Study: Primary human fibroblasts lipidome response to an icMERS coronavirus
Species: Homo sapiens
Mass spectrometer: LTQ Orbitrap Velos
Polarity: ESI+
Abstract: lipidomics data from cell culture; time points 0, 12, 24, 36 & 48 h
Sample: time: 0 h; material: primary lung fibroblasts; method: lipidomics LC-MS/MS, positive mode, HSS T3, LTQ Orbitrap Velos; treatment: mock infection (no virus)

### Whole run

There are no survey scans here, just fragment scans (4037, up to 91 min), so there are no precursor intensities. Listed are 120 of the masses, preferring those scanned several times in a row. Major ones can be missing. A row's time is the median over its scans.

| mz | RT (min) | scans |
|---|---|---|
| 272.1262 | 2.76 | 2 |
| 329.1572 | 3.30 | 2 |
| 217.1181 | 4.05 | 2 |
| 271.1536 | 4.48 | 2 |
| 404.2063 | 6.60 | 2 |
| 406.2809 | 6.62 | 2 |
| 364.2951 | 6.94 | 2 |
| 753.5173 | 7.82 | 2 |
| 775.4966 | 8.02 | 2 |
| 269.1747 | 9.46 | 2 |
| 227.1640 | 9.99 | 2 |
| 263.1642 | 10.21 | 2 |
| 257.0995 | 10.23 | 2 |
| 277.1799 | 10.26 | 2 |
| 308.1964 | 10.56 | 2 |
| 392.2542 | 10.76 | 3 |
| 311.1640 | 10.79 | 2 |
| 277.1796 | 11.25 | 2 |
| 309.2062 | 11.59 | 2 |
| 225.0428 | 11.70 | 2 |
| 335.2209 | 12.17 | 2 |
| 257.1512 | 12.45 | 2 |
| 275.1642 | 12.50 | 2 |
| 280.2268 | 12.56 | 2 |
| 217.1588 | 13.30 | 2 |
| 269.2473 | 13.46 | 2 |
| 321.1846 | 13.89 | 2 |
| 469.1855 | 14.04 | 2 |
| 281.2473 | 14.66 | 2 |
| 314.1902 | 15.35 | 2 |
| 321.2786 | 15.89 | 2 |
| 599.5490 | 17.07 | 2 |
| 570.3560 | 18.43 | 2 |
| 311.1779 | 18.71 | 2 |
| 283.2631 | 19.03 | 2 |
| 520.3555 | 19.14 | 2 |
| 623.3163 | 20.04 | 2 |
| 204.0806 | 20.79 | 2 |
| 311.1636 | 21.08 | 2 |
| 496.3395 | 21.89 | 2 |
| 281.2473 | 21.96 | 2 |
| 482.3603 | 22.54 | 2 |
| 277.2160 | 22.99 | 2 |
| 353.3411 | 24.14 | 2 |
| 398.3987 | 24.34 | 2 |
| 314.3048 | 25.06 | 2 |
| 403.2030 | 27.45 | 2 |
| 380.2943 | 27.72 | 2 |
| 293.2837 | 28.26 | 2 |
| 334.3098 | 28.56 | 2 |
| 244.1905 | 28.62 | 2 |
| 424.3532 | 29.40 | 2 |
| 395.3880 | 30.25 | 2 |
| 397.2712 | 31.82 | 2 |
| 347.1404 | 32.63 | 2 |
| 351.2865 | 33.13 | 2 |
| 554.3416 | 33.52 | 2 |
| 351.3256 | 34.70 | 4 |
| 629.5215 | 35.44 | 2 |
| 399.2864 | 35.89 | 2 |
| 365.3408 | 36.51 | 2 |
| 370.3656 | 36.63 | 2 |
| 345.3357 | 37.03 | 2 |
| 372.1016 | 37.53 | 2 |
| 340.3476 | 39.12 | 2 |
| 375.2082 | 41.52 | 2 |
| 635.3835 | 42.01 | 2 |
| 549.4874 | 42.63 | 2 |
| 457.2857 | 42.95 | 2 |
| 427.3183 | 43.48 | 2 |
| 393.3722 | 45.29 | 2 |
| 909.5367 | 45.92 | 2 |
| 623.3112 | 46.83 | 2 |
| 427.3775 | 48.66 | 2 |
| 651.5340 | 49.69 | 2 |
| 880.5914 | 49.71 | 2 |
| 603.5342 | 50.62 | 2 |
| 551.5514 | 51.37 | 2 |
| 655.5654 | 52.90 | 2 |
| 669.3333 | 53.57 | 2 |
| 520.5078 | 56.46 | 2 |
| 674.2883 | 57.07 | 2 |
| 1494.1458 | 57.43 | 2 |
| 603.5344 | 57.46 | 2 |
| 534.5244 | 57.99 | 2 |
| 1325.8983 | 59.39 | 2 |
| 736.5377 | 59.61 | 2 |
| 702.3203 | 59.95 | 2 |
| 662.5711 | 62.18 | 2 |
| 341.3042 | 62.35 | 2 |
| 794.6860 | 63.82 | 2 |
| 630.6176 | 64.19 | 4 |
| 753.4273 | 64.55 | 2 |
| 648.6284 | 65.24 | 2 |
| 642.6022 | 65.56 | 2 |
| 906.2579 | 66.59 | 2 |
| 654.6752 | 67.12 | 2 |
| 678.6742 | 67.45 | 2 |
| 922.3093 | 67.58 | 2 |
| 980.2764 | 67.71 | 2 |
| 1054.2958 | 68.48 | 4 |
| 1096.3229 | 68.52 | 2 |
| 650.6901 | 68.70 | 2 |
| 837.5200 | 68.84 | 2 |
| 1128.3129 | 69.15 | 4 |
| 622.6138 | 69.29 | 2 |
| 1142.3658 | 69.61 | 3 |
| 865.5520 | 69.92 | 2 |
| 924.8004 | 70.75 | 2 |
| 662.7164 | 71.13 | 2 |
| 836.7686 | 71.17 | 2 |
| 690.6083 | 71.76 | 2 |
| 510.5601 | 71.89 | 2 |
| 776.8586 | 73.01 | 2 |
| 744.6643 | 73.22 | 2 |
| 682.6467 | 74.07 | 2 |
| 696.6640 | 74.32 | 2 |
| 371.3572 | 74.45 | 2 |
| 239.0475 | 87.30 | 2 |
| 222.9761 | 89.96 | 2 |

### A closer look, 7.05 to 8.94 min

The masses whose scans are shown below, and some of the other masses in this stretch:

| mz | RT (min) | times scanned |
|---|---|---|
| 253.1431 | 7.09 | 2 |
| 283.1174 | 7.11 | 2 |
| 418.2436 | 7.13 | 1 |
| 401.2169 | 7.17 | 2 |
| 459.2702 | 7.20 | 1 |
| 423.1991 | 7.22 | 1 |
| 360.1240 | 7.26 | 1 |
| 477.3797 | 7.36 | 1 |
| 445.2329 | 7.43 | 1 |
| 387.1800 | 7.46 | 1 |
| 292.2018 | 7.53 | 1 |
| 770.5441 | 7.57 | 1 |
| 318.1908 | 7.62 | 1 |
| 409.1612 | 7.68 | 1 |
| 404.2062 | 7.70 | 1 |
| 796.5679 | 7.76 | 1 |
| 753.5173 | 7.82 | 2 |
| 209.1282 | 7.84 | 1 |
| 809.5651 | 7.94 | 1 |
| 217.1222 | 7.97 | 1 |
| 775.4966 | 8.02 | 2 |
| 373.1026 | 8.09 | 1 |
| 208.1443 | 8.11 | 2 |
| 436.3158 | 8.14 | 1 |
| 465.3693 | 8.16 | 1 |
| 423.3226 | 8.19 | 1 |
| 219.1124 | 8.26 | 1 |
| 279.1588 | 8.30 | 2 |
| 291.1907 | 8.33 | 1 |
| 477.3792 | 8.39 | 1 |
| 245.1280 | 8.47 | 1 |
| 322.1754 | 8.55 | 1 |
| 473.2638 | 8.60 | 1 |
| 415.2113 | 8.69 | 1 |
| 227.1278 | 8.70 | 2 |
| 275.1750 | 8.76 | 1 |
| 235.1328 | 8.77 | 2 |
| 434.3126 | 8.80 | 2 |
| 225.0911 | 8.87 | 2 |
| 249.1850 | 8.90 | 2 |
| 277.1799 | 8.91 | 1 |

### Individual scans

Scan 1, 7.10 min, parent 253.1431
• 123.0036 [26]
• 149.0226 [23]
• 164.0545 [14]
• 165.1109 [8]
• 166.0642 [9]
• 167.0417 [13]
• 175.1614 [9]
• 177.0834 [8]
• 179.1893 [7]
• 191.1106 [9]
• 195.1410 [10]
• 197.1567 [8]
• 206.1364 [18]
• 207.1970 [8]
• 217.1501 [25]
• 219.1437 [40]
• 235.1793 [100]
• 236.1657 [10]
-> Composition C14H21O4+; not identified further. A better scan would help confirm this. Much of the strong signal is not assigned to this ion.

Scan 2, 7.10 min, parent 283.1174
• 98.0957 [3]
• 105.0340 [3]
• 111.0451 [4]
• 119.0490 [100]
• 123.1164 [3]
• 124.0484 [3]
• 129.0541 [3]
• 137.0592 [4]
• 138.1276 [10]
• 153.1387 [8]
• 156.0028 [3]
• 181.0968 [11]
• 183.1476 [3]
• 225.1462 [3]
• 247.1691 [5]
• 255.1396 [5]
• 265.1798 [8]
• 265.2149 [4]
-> No confident match or formula.

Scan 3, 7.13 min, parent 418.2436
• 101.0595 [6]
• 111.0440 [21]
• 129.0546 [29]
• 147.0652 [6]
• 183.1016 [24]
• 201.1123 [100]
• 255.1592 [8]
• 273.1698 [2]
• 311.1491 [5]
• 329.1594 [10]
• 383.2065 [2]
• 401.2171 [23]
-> Formula C20H32O8, ion [M+NH4]+. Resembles (AA-BD)2 cylic (O=C1CCCCC(=O)OCCCCOC(=O)CCCCC(=O)OCCCCO1) but not peak for peak; possibly an isomer.

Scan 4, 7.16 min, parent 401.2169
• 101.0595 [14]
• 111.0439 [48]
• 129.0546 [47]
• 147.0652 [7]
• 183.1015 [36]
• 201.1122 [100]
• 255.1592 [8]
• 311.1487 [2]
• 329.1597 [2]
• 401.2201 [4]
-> Elutes with scan 3, and the two masses fit one molecule, C20H32O8, as [M+NH4]+ there and [M+H]+ here. So this ion is probably C20H33O8+.

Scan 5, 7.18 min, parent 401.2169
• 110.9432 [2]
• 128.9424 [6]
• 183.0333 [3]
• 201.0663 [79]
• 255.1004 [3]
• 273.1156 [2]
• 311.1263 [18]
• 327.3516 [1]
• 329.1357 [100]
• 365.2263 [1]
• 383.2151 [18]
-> Elutes with scan 3, and together they fit one molecule, C20H32O8, as [M+NH4]+ there and [M+H]+ here. The ion is then C20H33O8+.

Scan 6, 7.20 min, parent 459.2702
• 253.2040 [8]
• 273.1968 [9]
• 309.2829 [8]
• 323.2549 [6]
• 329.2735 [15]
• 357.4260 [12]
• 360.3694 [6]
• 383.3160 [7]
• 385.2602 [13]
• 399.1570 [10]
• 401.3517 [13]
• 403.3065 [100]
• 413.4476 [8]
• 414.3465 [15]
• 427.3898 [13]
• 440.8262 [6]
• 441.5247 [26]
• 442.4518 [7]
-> Composition C22H39N2O8+; not identified further. This ion alone may not settle the call. Much of the strong signal is not assigned to this ion.

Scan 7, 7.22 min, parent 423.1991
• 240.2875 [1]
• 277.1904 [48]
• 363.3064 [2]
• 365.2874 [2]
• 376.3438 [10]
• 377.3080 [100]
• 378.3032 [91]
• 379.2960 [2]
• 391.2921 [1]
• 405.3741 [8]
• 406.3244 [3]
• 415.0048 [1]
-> Ion formula probably C20H32NaO8+. This ion alone may not settle the call. Much of the strong signal is not assigned to this ion.

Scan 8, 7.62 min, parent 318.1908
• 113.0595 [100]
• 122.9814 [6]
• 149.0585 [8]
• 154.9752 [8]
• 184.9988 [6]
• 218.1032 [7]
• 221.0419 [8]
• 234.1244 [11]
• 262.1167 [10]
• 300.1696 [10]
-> Ranked ion formulas (unconfirmed): C15H28NO6+, score 0.19. Low-mass fragments fit 113.0595 C6H9O2+.

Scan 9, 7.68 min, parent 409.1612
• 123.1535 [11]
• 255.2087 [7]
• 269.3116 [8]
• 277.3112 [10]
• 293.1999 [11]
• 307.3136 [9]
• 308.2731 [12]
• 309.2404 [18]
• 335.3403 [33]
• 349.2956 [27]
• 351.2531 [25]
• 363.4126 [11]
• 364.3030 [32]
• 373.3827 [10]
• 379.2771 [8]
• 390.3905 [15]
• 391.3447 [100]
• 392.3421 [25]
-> Ion formula probably C22H26NaO6+. This ion alone may not settle the call.

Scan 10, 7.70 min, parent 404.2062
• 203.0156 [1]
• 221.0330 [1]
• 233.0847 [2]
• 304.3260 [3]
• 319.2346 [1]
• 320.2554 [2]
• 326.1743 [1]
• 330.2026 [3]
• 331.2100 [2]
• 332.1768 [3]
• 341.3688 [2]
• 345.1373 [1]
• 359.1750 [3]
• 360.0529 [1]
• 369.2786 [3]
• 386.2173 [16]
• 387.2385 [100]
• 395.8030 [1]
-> Ion formula probably C22H30NO6+. A better scan would help confirm this. Much of the strong signal is not assigned to this ion.

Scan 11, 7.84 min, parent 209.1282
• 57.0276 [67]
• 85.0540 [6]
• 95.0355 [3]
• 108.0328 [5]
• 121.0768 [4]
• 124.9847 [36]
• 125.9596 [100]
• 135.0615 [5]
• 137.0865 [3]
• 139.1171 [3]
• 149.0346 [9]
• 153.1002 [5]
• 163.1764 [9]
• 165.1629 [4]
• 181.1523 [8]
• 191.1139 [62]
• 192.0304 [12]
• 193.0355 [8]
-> Ion formula probably C11H17N2O2+. Much of the strong signal is not assigned to this ion.

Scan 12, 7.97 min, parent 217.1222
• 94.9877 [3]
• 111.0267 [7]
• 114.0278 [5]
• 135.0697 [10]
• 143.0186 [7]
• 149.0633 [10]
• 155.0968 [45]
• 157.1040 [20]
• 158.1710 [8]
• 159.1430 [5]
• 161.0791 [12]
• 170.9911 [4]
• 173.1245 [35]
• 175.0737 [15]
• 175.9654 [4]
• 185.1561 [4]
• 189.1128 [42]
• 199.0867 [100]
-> Composition C14H17O2+; not identified further. A better scan would help confirm this. Much of the strong signal is not assigned to this ion.

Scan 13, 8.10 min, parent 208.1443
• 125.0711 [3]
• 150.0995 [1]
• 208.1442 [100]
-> C11H18N3O+; most likely C11H17N3O as [M+H]+. No structure assigned. A better scan would help confirm this.

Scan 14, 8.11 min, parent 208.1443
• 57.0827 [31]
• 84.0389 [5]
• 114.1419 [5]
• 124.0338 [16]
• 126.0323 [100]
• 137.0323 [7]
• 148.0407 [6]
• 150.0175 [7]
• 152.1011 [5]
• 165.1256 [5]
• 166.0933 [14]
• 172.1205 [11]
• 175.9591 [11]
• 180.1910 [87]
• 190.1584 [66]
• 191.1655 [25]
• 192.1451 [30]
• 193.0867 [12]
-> Ion formula probably C11H18N3O+. A better scan would help confirm this. Much of the strong signal is not assigned to this ion.

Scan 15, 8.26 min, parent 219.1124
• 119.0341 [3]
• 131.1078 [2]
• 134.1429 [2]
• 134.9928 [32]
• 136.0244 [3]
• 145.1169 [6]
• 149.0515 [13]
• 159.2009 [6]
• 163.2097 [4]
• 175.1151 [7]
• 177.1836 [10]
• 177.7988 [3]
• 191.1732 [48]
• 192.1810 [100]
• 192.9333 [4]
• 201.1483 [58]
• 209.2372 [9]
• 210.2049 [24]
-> Ion formula probably C12H15N2O2+. A better scan would help confirm this. Much of the strong signal is not assigned to this ion.

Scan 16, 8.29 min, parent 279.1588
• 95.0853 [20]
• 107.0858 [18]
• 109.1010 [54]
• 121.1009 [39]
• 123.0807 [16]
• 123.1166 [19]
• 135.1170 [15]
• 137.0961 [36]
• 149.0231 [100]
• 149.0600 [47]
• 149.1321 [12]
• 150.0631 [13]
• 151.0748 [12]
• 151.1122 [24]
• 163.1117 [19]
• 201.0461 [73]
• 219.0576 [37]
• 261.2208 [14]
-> C16H23O4+; most likely C16H22O4 as [M+H]+. No structure assigned. Class: Benzene and substituted derivatives.

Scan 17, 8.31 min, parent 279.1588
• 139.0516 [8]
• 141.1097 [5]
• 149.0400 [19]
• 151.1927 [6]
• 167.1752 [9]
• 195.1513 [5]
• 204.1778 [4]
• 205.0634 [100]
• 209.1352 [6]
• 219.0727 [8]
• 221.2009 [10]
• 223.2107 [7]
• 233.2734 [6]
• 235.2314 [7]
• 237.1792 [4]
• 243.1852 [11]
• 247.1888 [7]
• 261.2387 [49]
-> Composition C16H23O4+; not identified further. A better scan would help confirm this. Much of the strong signal is not assigned to this ion.

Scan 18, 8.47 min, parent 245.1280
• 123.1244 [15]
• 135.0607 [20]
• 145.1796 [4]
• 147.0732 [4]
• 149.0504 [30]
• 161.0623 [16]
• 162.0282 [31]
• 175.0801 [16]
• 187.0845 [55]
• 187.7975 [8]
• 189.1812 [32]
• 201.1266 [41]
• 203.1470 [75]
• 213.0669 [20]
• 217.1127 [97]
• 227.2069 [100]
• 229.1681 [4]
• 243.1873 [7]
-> Ion formula probably C14H17N2O2+.

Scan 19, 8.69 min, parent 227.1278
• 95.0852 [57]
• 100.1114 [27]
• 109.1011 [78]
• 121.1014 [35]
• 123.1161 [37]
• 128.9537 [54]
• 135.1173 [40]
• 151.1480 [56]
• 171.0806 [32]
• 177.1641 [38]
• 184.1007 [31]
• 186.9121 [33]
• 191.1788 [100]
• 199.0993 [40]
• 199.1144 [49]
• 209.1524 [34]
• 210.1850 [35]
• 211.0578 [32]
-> Ion formula probably C12H19O4+.

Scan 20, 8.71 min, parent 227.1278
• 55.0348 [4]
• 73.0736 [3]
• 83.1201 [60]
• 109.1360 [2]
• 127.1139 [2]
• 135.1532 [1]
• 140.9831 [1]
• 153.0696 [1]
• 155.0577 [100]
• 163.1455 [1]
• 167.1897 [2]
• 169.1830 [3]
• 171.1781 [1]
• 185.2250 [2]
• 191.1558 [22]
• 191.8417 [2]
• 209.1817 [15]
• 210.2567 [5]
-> Ion formula probably C12H19O4+. A better scan would help confirm this. Much of the strong signal is not assigned to this ion.

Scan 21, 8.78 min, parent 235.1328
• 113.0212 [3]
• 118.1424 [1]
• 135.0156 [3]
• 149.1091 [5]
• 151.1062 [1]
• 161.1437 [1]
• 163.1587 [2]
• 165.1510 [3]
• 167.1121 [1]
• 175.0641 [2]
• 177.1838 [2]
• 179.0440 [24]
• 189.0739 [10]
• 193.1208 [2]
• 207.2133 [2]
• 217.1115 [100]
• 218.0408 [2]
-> Composition C14H19O3+; not identified further. A better scan would help confirm this. Much of the strong signal is not assigned to this ion.

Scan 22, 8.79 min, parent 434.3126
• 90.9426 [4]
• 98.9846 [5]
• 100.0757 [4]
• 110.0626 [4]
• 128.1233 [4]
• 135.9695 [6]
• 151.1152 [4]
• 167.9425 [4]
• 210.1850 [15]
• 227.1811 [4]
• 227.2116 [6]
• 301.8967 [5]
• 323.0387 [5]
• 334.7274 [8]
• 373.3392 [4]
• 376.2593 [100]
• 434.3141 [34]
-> Composition C23H40N5O3+; not identified further. This ion alone may not settle the call.

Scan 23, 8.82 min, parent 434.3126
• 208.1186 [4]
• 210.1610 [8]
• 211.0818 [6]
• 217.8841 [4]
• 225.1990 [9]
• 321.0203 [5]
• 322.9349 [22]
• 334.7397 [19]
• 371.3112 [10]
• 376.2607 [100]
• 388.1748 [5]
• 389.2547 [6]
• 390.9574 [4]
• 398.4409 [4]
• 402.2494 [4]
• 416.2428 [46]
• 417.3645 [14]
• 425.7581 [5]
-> Ion formula probably C23H40N5O3+. This ion alone may not settle the call.

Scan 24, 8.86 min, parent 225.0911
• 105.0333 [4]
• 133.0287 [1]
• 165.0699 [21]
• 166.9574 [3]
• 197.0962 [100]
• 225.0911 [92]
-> Composition C15H13O2+; not identified further.

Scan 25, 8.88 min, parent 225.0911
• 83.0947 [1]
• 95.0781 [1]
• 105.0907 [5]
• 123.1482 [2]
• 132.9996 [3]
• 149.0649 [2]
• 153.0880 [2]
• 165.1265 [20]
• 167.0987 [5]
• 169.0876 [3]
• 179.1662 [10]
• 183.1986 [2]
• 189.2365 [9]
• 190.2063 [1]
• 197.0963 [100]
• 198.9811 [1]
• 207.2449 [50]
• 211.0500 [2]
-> Ion formula probably C15H13O2+.
Candidates for C15H14O3 [M+H-H2O]+, with the chance of each: Fenoprofen, CC(C(=O)O)c1cccc(Oc2ccccc2)c1: 0.29 | none of these: 0.71

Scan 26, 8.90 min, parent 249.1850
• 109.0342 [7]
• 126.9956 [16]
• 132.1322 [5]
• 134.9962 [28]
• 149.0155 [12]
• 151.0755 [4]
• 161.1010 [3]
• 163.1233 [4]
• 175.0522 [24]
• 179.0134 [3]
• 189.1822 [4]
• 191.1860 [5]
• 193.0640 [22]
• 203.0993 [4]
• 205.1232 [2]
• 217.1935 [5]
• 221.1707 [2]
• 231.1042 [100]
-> Composition C16H25O2+; not identified further. A better scan would help confirm this. Much of the strong signal is not assigned to this ion.

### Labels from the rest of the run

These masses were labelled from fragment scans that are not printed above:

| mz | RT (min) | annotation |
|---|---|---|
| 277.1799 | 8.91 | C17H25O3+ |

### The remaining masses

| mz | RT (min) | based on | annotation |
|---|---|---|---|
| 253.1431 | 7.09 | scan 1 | probably C14H21O4+ (the spectrum may be mixed) |
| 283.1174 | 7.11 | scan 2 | unlabelled |
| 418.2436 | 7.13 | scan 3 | tentatively (AA-BD)2 cylic or an isomer, C20H32O8 [M+NH4]+, usually a lab contaminant |
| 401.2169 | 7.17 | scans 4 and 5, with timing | probably [M+H]+ of the molecule that gives 418.2436 (tentatively (AA-BD)2 cylic or an isomer), usually a lab contaminant |
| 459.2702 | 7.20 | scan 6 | probably C22H39N2O8+ (the spectrum may be mixed) |
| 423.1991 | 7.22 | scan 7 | tentatively C20H32NaO8+ (the spectrum may be mixed) |
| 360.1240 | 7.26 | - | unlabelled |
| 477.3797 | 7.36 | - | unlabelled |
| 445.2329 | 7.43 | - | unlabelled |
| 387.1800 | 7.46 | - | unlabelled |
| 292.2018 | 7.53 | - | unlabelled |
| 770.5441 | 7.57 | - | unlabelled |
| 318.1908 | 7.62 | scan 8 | unlabelled |
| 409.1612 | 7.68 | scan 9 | tentatively C22H26NaO6+ |
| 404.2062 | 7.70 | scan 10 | tentatively C22H30NO6+ (the spectrum may be mixed) |
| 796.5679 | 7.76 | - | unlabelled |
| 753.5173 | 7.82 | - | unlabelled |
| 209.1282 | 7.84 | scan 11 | tentatively C11H17N2O2+ (the spectrum may be mixed) |
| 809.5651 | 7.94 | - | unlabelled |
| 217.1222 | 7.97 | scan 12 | probably C14H17O2+ (the spectrum may be mixed) |
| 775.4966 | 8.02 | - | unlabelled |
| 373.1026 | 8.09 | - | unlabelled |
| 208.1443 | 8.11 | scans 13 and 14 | probably C11H17N3O [M+H]+ |
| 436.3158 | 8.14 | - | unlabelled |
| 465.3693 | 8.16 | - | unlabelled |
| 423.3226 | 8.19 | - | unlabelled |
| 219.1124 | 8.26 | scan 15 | tentatively C12H15N2O2+ (the spectrum may be mixed) |
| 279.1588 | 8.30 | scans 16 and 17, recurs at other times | probably C16H22O4 [M+H]+ (perhaps background, or a peak's tail) |
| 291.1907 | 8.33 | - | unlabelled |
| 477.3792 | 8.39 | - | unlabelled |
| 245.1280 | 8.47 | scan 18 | tentatively C14H17N2O2+ |
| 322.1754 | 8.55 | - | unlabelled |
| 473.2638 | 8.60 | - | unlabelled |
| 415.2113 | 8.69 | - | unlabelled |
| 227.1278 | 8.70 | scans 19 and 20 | tentatively C12H19O4+ |
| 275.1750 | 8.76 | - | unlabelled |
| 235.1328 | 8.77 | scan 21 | probably C14H19O3+ (the spectrum may be mixed) |
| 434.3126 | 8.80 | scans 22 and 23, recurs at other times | probably C23H40N5O3+ (perhaps background, or a peak's tail) |
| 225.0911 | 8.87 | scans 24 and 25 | C15H13O2+ |
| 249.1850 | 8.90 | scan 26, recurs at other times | probably C16H25O2+ (the spectrum may be mixed) (perhaps background, or a peak's tail) |

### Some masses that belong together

- At 7.13 min, 2 masses probably come from one molecule, tentatively (AA-BD)2 cylic or an isomer (C20H32O8), usually a lab contaminant: 418.2436 [M+NH4]+ and 401.2169 [M+H]+.